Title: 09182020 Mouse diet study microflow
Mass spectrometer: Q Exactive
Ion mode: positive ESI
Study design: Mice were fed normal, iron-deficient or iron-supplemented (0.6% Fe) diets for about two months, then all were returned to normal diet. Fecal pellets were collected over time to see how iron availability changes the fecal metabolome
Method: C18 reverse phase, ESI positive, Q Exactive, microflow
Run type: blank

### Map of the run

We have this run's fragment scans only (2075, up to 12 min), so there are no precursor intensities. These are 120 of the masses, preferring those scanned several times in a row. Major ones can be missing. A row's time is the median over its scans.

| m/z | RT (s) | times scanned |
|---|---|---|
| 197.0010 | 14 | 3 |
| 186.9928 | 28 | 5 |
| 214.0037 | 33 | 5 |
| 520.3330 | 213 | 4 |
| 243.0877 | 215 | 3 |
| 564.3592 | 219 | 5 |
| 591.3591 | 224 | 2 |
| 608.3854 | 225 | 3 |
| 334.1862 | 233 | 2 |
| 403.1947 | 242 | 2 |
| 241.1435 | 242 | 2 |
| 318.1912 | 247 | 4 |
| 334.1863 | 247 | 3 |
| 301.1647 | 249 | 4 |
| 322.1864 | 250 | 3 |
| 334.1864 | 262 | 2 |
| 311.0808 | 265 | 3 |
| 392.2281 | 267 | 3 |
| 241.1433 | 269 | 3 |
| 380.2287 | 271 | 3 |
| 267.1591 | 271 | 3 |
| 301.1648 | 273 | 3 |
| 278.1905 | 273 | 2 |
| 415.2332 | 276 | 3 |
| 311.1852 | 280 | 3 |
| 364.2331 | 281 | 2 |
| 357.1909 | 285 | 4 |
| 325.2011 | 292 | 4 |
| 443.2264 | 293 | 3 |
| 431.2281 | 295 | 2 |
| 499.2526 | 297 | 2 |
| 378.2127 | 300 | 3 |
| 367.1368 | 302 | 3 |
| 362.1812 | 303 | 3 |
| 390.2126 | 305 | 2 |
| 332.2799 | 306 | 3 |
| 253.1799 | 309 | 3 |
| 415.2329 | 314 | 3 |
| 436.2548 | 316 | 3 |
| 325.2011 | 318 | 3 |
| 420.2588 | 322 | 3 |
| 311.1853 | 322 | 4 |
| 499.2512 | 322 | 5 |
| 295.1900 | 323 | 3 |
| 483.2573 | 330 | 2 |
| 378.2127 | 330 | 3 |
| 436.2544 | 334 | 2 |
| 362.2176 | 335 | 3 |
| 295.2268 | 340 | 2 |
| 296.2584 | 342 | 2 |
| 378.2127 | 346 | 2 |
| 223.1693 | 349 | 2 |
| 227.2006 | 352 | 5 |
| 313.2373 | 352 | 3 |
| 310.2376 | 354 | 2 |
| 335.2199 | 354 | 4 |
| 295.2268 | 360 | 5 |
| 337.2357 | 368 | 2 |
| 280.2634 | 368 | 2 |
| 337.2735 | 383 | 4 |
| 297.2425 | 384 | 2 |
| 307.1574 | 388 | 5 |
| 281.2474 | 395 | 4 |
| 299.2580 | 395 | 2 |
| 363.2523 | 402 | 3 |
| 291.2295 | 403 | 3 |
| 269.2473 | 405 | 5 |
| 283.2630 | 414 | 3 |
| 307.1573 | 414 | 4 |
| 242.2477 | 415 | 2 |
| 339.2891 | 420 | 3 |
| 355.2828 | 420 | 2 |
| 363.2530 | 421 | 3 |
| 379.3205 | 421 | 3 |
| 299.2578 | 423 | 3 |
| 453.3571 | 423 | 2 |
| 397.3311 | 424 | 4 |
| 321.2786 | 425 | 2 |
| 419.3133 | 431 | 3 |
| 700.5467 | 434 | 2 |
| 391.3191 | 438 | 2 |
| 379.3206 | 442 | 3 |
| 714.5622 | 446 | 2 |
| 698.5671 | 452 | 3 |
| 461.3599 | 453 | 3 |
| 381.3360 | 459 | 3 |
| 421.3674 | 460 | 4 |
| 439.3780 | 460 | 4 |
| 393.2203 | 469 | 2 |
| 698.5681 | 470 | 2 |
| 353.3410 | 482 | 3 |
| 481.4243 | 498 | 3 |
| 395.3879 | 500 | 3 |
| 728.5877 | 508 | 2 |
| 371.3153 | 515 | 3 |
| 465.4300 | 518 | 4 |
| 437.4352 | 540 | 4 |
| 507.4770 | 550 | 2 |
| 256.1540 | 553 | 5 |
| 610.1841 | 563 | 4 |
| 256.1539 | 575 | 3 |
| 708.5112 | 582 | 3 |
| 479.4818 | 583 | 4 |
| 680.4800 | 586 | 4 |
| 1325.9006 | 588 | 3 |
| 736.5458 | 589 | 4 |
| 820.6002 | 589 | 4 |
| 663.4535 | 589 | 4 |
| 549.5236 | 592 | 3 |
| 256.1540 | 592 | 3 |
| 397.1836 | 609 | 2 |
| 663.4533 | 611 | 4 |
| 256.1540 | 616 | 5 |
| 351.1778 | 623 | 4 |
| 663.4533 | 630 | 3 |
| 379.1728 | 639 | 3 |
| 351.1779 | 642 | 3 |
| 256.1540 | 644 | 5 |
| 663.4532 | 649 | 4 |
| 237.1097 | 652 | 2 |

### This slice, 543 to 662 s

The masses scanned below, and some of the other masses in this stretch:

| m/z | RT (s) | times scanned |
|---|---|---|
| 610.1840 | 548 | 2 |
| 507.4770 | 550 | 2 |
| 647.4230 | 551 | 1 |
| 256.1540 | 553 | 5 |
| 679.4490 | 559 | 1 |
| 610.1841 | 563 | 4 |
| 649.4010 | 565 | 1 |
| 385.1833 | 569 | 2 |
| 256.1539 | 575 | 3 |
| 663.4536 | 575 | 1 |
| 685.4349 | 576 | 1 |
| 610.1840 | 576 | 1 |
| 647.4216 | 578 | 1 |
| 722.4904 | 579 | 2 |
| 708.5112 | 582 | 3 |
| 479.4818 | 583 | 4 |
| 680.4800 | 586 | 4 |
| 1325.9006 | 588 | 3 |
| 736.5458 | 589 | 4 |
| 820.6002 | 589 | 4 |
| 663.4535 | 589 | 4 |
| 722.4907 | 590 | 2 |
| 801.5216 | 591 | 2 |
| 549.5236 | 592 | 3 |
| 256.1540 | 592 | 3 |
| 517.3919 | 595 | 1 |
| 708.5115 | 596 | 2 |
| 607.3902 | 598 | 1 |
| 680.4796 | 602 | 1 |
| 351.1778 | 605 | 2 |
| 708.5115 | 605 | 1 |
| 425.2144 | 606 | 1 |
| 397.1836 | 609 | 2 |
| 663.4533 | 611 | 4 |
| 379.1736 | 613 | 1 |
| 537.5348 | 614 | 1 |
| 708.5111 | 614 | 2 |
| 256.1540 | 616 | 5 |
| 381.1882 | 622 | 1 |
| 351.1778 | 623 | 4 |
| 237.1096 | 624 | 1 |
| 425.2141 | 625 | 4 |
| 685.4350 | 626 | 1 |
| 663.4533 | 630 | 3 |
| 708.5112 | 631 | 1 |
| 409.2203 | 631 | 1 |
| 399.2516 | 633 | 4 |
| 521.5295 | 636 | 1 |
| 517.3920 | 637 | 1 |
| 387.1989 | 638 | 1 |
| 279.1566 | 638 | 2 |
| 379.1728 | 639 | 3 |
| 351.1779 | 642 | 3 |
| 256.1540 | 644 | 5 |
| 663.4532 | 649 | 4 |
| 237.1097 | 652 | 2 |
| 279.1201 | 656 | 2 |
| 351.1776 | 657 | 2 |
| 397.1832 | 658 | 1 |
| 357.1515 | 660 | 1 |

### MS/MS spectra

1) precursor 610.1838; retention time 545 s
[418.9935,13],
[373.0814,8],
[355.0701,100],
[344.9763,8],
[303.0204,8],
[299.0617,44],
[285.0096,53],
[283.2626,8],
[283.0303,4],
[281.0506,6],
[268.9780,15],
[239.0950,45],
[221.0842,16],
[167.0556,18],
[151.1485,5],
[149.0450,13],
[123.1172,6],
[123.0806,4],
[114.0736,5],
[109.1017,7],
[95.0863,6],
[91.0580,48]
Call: Likely siloxane background ion. Estimated probability 0.95.

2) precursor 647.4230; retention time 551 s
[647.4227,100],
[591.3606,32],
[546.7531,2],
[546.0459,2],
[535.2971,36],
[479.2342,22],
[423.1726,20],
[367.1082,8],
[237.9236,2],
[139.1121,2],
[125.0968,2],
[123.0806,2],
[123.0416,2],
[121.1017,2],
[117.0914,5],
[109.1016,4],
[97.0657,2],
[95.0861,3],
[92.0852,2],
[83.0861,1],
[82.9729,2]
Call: Precursor loses C4H8 to 591.3606. Small ions: 139.1121 C9H15O+, 117.0914 C6H13O2+, 109.1016 C8H13+, 97.0657 C6H9O+, 95.0861 C7H11+. Ranked ion formulas (unconfirmed): C30H63O14+ 0.44.

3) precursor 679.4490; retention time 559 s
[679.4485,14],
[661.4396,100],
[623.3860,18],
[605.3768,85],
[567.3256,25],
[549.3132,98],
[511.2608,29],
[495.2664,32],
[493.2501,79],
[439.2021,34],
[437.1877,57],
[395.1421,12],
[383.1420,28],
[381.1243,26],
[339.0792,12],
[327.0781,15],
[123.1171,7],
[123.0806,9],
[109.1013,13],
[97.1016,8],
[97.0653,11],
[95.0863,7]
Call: Precursor loses H2O to 661.4396. Small ions: 109.1013 C8H13+, 97.1016 C7H13+, 97.0653 C6H9O+, 95.0863 C7H11+.

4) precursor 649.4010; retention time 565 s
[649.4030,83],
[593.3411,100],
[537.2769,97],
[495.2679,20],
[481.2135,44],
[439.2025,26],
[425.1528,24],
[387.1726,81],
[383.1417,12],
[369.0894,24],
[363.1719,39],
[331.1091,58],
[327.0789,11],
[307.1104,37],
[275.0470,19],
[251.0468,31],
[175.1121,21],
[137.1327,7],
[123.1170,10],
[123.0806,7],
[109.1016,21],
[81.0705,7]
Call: Precursor loses C4H8 to 593.3411. Small ions: 137.1327 C10H17+, 109.1016 C8H13+, 81.0705 C6H9+. Ranked ion formulas (unconfirmed): C40H58O5P+ 0.21.

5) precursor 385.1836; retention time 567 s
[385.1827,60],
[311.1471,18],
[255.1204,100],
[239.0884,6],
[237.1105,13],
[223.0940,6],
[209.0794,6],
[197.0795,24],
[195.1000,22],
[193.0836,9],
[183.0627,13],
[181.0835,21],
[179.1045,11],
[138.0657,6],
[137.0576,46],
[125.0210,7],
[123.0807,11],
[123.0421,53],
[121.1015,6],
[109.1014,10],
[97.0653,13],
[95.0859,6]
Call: Ion formula probably C17H30NaO8+. Estimated probability 0.60.
Peak formulas, by exact mass:
  m/z 95.0859 C7H11+
  m/z 97.0653 C6H9O+
  m/z 109.1014 C8H13+
  m/z 125.0210 C4H6NaO3+
  m/z 137.0576 C6H10NaO2+
  m/z 179.1045 C9H16NaO2+
  m/z 181.0835 C8H14NaO3+
  m/z 183.0627 C7H12NaO4+
  m/z 193.0836 C9H14NaO3+
  m/z 195.1000 C9H16NaO3+
  m/z 197.0795 C8H14NaO4+
  m/z 209.0794 C9H14NaO4+
  m/z 223.0940 C10H16NaO4+
  m/z 237.1105 C11H18NaO4+
  m/z 255.1204 C11H20NaO5+
  m/z 311.1471 C14H24NaO6+
  m/z 385.1827 precursor

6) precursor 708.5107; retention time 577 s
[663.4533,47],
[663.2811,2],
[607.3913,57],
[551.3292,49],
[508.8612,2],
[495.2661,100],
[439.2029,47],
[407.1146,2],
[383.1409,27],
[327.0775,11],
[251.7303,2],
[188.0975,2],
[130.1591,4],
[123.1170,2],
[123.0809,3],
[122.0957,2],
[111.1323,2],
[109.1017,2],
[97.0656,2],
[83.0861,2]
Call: Precursor loses C2H7N to 663.4533. Ranked ion formulas (unconfirmed): C37H76NO7P2+ 0.19.

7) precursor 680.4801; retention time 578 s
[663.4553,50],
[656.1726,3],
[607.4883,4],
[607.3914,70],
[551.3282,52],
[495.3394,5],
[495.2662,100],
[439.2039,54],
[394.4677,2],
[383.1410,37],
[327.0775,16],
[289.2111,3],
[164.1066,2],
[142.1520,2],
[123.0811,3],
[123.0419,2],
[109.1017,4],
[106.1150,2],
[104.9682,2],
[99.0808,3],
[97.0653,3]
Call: [M+NH4]+ of C42H63O4P; best candidate, uncertain: Tris(2,4-di-tert-butylphenyl)phosphate, CC(C)(C)c1ccc(OP(=O)(Oc2ccc(C(C)(C)C)cc2C(C)(C)C)Oc2ccc(C(C)(C)C)cc2C(C)(C)C)c(C(C)(C)C)c1. Estimated probability 0.69. Likely class: Organic phosphoric acids and derivatives.
Peak formulas, by exact mass:
  m/z 383.1410 C22H24O4P+
  m/z 439.2039 C26H32O4P+
  m/z 495.2662 C30H40O4P+
  m/z 551.3282 C34H48O4P+
  m/z 607.3914 C38H56O4P+
  m/z 663.4553 C42H64O4P+
Chance of each structure for C42H63O4P [M+NH4]+:
  0.69 Tris(2,4-di-tert-butylphenyl)phosphate, CC(C)(C)c1ccc(OP(=O)(Oc2ccc(C(C)(C)C)cc2C(C)(C)C)Oc2ccc(C(C)(C)C)cc2C(C)(C)C)c(C(C)(C)C)c1
  0.31 not listed

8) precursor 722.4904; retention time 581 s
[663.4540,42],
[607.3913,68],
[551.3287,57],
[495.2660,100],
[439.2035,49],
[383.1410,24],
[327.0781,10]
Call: Ranked ion formulas (unconfirmed): C44H69NO5P+ 0.10.

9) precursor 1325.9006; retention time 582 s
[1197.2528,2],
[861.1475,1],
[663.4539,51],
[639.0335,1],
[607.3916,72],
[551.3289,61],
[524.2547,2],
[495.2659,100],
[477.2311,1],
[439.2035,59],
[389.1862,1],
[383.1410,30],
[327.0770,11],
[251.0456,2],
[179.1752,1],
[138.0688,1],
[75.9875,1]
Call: Comes out with scan 7, and the two masses fit one molecule, C42H63O4P, as [M+NH4]+ there and [2M+H]+ here. Likely Tris(2,4-di-tert-butylphenyl)phosphate, CC(C)(C)c1ccc(OP(=O)(Oc2ccc(C(C)(C)C)cc2C(C)(C)C)Oc2ccc(C(C)(C)C)cc2C(C)(C)C)c(C(C)(C)C)c1 (C42H63O4P, [2M+H]+). Another ion of the same compound would help confirm this. Estimated probability 0.74.
Peak formulas, by exact mass:
  m/z 327.0770 C11H21O7P2+

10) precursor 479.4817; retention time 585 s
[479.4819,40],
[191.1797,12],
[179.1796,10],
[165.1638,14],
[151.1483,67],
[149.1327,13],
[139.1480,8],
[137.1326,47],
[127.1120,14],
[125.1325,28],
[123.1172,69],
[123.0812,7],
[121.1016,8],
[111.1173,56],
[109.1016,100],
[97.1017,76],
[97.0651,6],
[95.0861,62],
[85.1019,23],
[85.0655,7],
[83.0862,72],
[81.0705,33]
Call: A weak lead: FA 32:1, C32H62O2, [M+H]+. Estimated probability 0.65.
Peak formulas, by exact mass:
  m/z 81.0705 C6H9+
  m/z 83.0862 C6H11+
  m/z 85.0655 C5H9O+
  m/z 85.1019 C6H13+
  m/z 95.0861 C7H11+
  m/z 97.0651 C6H9O+
  m/z 97.1017 C7H13+
  m/z 109.1016 C8H13+
  m/z 111.1173 C8H15+
  m/z 125.1325 C9H17+
  m/z 127.1120 C8H15O+
  m/z 137.1326 C10H17+
  m/z 139.1480 C10H19+
  m/z 149.1327 C11H17+
  m/z 151.1483 C11H19+
  m/z 165.1638 C12H21+
  m/z 179.1796 C13H23+
  m/z 191.1797 C14H23+
  m/z 479.4819 precursor

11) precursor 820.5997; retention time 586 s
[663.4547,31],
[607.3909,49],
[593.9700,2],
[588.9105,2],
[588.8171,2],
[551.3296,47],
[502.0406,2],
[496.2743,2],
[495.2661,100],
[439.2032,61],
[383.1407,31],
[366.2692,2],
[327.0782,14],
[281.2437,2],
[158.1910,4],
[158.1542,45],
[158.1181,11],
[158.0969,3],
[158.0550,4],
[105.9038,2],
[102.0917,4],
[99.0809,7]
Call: Small ions: 158.1542 C9H20NO+, 158.1181 C8H16NO2+, 99.0809 C6H11O+.

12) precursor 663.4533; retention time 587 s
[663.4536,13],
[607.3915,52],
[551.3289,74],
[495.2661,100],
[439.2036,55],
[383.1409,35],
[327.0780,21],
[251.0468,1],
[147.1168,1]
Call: Appears at about the same time as scan 9, and the two masses fit one molecule, C42H63O4P, as [2M+H]+ there and [M+H]+ here. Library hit: Tris(2,4-di-tert-butylphenyl)phosphate; C42H63O4P; [M+H]+; CC(C)(C)c1ccc(OP(=O)(Oc2ccc(C(C)(C)C)cc2C(C)(C)C)Oc2ccc(C(C)(C)C)cc2C(C)(C)C)c(C(C)(C)C)c1. Class: Organic phosphoric acids and derivatives.
Peak formulas, by exact mass:
  m/z 383.1409 C22H24O4P+
  m/z 439.2036 C26H32O4P+
  m/z 495.2661 C30H40O4P+
  m/z 551.3289 C34H48O4P+
  m/z 607.3915 C38H56O4P+
  m/z 663.4536 precursor

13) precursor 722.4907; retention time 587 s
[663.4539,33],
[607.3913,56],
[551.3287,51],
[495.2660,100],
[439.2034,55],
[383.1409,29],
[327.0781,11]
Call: Ranked ion formulas (unconfirmed): C44H69NO5P+ 0.11.

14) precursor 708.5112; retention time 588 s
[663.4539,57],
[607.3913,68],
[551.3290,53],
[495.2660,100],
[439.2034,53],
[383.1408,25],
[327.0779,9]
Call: Precursor loses C2H7N to 663.4539. Ranked ion formulas (unconfirmed): C44H71NO4P+ 0.10.

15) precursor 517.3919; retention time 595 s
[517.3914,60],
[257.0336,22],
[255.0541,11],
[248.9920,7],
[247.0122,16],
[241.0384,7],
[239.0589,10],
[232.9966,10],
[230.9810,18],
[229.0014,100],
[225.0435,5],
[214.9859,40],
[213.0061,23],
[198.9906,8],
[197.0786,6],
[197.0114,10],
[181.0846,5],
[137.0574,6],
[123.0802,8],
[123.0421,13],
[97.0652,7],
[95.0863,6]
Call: Small ions: 97.0652 C6H9O+, 95.0863 C7H11+.

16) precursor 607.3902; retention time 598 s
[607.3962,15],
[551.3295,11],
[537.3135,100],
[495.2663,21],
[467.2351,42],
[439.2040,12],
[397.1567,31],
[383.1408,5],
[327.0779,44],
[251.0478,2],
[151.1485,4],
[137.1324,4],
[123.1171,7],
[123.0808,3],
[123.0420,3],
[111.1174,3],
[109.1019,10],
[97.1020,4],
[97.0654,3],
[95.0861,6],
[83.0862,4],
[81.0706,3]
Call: Likely formula C38H55O4P ([M+H]+, ion C38H56O4P+). Estimated probability 0.83. Likely class: Organic phosphoric acids and derivatives.
Peak formulas, by exact mass:
  m/z 95.0861 C7H11+
  m/z 97.1020 C7H13+
  m/z 109.1019 C8H13+
  m/z 327.0779 C18H16O4P+
  m/z 383.1408 C22H24O4P+
  m/z 397.1567 C23H26O4P+
  m/z 439.2040 C26H32O4P+
  m/z 467.2351 C28H36O4P+
  m/z 495.2663 C30H40O4P+
  m/z 537.3135 C33H46O4P+
  m/z 551.3295 C34H48O4P+
  m/z 607.3962 precursor
Chance of each structure for C38H55O4P [M+H]+:
  0.10 CCC(C)(C)c1ccc(OP(=O)(Oc2ccccc2)Oc2ccc(C(C)(C)CC)cc2C(C)(C)CC)c(C(C)(C)CC)c1 (in silico)
  0.06 CCC(C)(C)c1ccc(OP(=O)(Oc2ccc(C(C)(C)CC)cc2)Oc2ccc(C(C)(C)CC)cc2C(C)(C)CC)cc1 (in silico)
  0.84 not listed

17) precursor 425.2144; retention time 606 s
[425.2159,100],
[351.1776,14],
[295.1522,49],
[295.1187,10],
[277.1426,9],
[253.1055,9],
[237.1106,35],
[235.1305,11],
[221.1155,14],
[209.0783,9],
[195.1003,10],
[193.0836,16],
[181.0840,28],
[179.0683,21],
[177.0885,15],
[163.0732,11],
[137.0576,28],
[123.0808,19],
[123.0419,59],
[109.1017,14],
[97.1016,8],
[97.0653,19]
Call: Likely formula C20H34O8 ([M+Na]+, ion C20H34NaO8+). Estimated probability 0.88.
Peak formulas, by exact mass:
  m/z 97.0653 C6H9O+
  m/z 97.1016 C7H13+
  m/z 109.1017 C8H13+
  m/z 137.0576 C6H10NaO2+
  m/z 163.0732 C8H12NaO2+
  m/z 177.0885 C9H14NaO2+
  m/z 179.0683 C8H12NaO3+
  m/z 181.0840 C8H14NaO3+
  m/z 193.0836 C9H14NaO3+
  m/z 195.1003 C9H16NaO3+
  m/z 209.0783 C9H14NaO4+
  m/z 221.1155 C11H18NaO3+
  m/z 235.1305 C12H20NaO3+
  m/z 237.1106 C11H18NaO4+
  m/z 253.1055 C11H18NaO5+
  m/z 277.1426 C14H22NaO4+
  m/z 295.1522 C14H24NaO5+
  m/z 351.1776 C17H28NaO6+
  m/z 425.2159 precursor

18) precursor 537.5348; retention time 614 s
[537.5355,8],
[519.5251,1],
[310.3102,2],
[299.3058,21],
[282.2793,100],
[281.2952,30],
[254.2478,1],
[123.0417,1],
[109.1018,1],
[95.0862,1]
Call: Likely N-[2-(hexadecanoylamino)ethyl]hexadecanamide, CCCCCCCCCCCCCCCC(=O)NCCNC(=O)CCCCCCCCCCCCCCC or a close isomer (C34H68N2O2, [M+H]+). Estimated probability 0.73. Likely class: Fatty Acyls.
Peak formulas, by exact mass:
  m/z 281.2952 C18H37N2+
  m/z 282.2793 C18H36NO+
  m/z 299.3058 C18H39N2O+
  m/z 537.5355 precursor

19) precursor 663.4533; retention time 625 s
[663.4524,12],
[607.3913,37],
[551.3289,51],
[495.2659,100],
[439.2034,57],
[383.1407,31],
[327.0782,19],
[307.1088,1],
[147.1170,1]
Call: Putatively Tris(2,4-di-tert-butylphenyl)phosphate (C42H63O4P, [M+H]+): CC(C)(C)c1ccc(OP(=O)(Oc2ccc(C(C)(C)C)cc2C(C)(C)C)Oc2ccc(C(C)(C)C)cc2C(C)(C)C)c(C(C)(C)C)c1.
Peak formulas, by exact mass:
  m/z 383.1407 C22H24O4P+
  m/z 439.2034 C26H32O4P+
  m/z 495.2659 C30H40O4P+
  m/z 551.3289 C34H48O4P+
  m/z 607.3913 C38H56O4P+
  m/z 663.4524 precursor

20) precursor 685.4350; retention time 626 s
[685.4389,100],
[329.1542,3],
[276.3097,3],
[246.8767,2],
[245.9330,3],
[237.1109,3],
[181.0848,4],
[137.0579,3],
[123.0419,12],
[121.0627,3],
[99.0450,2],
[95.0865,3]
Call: Appears at about the same time as scan 19, and together they fit one molecule, C42H63O4P, as [M+H]+ there and [M+Na]+ here. The ion is then C42H63NaO4P+.

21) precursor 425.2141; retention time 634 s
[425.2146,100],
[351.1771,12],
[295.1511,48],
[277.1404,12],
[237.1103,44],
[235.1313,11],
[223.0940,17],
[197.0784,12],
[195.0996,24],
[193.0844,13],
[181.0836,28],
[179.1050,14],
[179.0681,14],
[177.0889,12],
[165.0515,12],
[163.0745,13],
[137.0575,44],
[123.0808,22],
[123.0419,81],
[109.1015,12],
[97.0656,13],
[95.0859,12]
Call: Likely formula C20H34O8 ([M+Na]+, ion C20H34NaO8+). Estimated probability 0.89.
Peak formulas, by exact mass:
  m/z 95.0859 C7H11+
  m/z 97.0656 C6H9O+
  m/z 109.1015 C8H13+
  m/z 137.0575 C6H10NaO2+
  m/z 177.0889 C9H14NaO2+
  m/z 179.0681 C8H12NaO3+
  m/z 179.1050 C9H16NaO2+
  m/z 181.0836 C8H14NaO3+
  m/z 193.0844 C9H14NaO3+
  m/z 195.0996 C9H16NaO3+
  m/z 197.0784 C8H14NaO4+
  m/z 223.0940 C10H16NaO4+
  m/z 235.1313 C12H20NaO3+
  m/z 237.1103 C11H18NaO4+
  m/z 425.2146 precursor

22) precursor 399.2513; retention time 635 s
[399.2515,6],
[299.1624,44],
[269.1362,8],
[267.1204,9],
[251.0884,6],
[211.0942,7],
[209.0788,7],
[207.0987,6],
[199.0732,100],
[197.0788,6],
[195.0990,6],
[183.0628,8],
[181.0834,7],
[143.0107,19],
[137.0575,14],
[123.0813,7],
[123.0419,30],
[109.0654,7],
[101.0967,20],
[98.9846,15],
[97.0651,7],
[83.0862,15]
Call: [M+H]+ of C18H39O7P; best candidate, uncertain: Tri(butoxyethyl)phosphate, CCCCOCCOP(=O)(OCCOCCCC)OCCOCCCC. Estimated probability 0.61. Likely class: Organic phosphoric acids and derivatives.
Peak formulas, by exact mass:
  m/z 83.0862 C6H11+
  m/z 97.0651 C6H9O+
  m/z 98.9846 H4O4P+
  m/z 101.0967 C6H13O+
  m/z 109.0654 C7H9O+
  m/z 143.0107 C2H8O5P+
  m/z 199.0732 C6H16O5P+
  m/z 299.1624 C12H28O6P+
  m/z 399.2515 precursor
Chance of each structure for C18H39O7P [M+H]+:
  0.69 Tri(butoxyethyl)phosphate, CCCCOCCOP(=O)(OCCOCCCC)OCCOCCCC
  0.12 tris[1-(2-methylpropoxy)ethyl] phosphate, CC(C)COC(C)OP(=O)(OC(C)OCC(C)C)OC(C)OCC(C)C
  0.19 not listed

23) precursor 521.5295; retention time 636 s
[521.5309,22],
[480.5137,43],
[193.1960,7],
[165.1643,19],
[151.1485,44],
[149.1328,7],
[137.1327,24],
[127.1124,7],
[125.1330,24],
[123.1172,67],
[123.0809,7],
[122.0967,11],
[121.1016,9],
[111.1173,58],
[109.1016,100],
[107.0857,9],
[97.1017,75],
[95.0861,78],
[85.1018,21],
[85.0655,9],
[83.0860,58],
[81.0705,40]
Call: Ion formula probably C35H69O2+. Estimated probability 0.56.
Peak formulas, by exact mass:
  m/z 81.0705 C6H9+
  m/z 83.0860 C6H11+
  m/z 85.0655 C5H9O+
  m/z 85.1018 C6H13+
  m/z 95.0861 C7H11+
  m/z 97.1017 C7H13+
  m/z 107.0857 C8H11+
  m/z 109.1016 C8H13+
  m/z 111.1173 C8H15+
  m/z 125.1330 C9H17+
  m/z 127.1124 C8H15O+
  m/z 137.1327 C10H17+
  m/z 149.1328 C11H17+
  m/z 151.1485 C11H19+
  m/z 165.1643 C12H21+
  m/z 193.1960 C14H25+
  m/z 521.5309 precursor

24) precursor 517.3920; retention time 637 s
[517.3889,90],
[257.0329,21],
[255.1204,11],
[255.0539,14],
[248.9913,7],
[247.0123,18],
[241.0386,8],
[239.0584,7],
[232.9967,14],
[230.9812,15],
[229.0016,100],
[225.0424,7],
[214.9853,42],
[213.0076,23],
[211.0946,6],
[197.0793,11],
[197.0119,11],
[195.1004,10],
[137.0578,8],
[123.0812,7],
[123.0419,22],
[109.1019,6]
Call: Small ions: 109.1019 C8H13+.

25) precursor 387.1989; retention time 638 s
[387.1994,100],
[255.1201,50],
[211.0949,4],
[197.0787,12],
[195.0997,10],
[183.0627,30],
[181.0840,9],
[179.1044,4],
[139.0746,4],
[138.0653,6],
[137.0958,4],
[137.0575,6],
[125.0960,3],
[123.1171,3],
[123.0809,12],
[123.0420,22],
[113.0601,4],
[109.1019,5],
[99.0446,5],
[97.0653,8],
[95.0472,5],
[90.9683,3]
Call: Likely formula C17H32O8 ([M+Na]+, ion C17H32NaO8+). Estimated probability 0.78.
Peak formulas, by exact mass:
  m/z 95.0472 C4H8NaO+
  m/z 97.0653 C6H9O+
  m/z 99.0446 C5H7O2+
  m/z 109.1019 C8H13+
  m/z 113.0601 C6H9O2+
  m/z 137.0575 C6H10NaO2+
  m/z 179.1044 C9H16NaO2+
  m/z 181.0840 C8H14NaO3+
  m/z 183.0627 C7H12NaO4+
  m/z 195.0997 C9H16NaO3+
  m/z 197.0787 C8H14NaO4+
  m/z 211.0949 C9H16NaO4+
  m/z 255.1201 C11H20NaO5+
  m/z 387.1994 precursor

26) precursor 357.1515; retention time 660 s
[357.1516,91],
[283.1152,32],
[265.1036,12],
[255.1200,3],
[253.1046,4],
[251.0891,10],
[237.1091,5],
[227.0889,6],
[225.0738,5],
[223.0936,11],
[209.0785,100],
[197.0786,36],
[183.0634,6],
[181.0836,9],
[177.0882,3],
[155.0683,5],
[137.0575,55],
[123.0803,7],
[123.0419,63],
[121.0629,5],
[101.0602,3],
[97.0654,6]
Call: Likely formula C15H26O8 ([M+Na]+, ion C15H26NaO8+). Estimated probability 0.84.
Peak formulas, by exact mass:
  m/z 97.0654 C6H9O+
  m/z 121.0629 C6H10NaO+
  m/z 137.0575 C6H10NaO2+
  m/z 155.0683 C6H12NaO3+
  m/z 181.0836 C8H14NaO3+
  m/z 183.0634 C7H12NaO4+
  m/z 197.0786 C8H14NaO4+
  m/z 209.0785 C9H14NaO4+
  m/z 225.0738 C9H14NaO5+
  m/z 227.0889 C9H16NaO5+
  m/z 251.0891 C11H16NaO5+
  m/z 253.1046 C11H18NaO5+
  m/z 283.1152 C12H20NaO6+
  m/z 357.1516 precursor

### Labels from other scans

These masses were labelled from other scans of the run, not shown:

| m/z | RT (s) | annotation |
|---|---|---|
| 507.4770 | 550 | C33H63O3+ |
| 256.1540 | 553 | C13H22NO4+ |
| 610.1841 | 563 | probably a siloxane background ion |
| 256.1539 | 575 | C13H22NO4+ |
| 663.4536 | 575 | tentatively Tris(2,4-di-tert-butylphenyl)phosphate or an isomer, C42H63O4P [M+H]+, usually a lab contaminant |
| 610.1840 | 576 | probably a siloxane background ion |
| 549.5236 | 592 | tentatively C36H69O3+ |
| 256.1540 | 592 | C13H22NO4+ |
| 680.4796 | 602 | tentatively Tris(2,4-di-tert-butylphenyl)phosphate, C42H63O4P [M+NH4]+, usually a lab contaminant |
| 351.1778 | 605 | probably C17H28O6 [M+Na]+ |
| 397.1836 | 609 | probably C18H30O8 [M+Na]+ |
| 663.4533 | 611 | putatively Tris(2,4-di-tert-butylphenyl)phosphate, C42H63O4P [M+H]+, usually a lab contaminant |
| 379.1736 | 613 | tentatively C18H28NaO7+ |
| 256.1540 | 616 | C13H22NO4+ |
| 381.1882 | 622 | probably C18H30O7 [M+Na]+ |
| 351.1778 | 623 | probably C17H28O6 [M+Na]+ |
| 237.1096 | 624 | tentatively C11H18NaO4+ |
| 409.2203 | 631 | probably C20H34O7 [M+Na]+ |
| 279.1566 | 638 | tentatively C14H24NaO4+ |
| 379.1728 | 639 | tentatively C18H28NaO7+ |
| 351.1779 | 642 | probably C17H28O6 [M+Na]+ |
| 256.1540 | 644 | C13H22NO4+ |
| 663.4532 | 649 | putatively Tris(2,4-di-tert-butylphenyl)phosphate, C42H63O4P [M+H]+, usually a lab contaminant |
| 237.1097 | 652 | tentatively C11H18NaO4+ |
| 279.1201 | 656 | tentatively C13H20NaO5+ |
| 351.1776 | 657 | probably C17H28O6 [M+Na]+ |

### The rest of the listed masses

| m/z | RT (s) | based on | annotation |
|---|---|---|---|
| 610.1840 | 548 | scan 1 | probably a siloxane background ion |
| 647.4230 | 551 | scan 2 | not assigned |
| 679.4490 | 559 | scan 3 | not assigned |
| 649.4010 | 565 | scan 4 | not assigned |
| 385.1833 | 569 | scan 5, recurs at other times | tentatively C17H30NaO8+ (perhaps background, or a peak's tail) |
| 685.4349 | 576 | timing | probably [M+Na]+ of the molecule that gives 663.4536 (tentatively Tris(2,4-di-tert-butylphenyl)phosphate or an isomer), usually a lab contaminant |
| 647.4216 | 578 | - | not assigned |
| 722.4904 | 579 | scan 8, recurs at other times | not assigned (perhaps background, or a peak's tail) |
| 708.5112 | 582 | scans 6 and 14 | not assigned |
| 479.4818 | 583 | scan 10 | tentatively FA 32:1, C32H62O2 [M+H]+ |
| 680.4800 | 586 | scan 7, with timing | probably [M+NH4]+ of the molecule that gives 663.4535 (putatively Tris(2,4-di-tert-butylphenyl)phosphate), usually a lab contaminant |
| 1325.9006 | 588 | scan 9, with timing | probably [2M+H]+ of the molecule that gives 663.4535 (putatively Tris(2,4-di-tert-butylphenyl)phosphate), usually a lab contaminant |
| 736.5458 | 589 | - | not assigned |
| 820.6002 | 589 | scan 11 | not assigned |
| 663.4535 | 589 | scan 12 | putatively Tris(2,4-di-tert-butylphenyl)phosphate, C42H63O4P [M+H]+, usually a lab contaminant |
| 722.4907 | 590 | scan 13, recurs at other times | not assigned (perhaps background, or a peak's tail) |
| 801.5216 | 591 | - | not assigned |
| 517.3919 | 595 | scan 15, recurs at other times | not assigned (perhaps background, or a peak's tail) |
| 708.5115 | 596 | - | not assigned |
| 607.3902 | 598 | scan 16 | probably C38H55O4P [M+H]+ |
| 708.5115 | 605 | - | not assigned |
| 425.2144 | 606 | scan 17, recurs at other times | probably C20H34O8 [M+Na]+ (perhaps background, or a peak's tail) |
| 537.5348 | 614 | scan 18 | likely N-[2-(hexadecanoylamino)ethyl]hexadecanamide or an isomer, C34H68N2O2 [M+H]+, usually a lab contaminant |
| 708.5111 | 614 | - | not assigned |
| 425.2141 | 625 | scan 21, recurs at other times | probably C20H34O8 [M+Na]+ (perhaps background, or a peak's tail) |
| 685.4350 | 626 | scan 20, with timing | probably [M+Na]+ of the molecule that gives 663.4533 (putatively Tris(2,4-di-tert-butylphenyl)phosphate), usually a lab contaminant |
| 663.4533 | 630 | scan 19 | putatively Tris(2,4-di-tert-butylphenyl)phosphate, C42H63O4P [M+H]+, usually a lab contaminant |
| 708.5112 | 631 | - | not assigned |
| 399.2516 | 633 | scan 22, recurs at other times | tentatively Tri(butoxyethyl)phosphate, C18H39O7P [M+H]+, usually a lab contaminant (perhaps background, or a peak's tail) |
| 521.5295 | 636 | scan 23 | tentatively C35H69O2+ |
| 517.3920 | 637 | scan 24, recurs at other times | not assigned (perhaps background, or a peak's tail) |
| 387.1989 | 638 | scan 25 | probably C17H32O8 [M+Na]+ |
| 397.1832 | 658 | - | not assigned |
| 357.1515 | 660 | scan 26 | probably C15H26O8 [M+Na]+ |

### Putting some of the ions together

- At 575 s, 2 masses probably come from one molecule, tentatively Tris(2,4-di-tert-butylphenyl)phosphate or an isomer (C42H63O4P), usually a lab contaminant: 663.4536 [M+H]+ and 685.4349 [M+Na]+.
- At 589 s, 3 masses probably come from one molecule, putatively Tris(2,4-di-tert-butylphenyl)phosphate (C42H63O4P), usually a lab contaminant: 663.4535 [M+H]+, 680.4800 [M+NH4]+ and 1325.9006 [2M+H]+.
- At 630 s, 2 masses probably come from one molecule, putatively Tris(2,4-di-tert-butylphenyl)phosphate (C42H63O4P), usually a lab contaminant: 663.4533 [M+H]+ and 685.4350 [M+Na]+.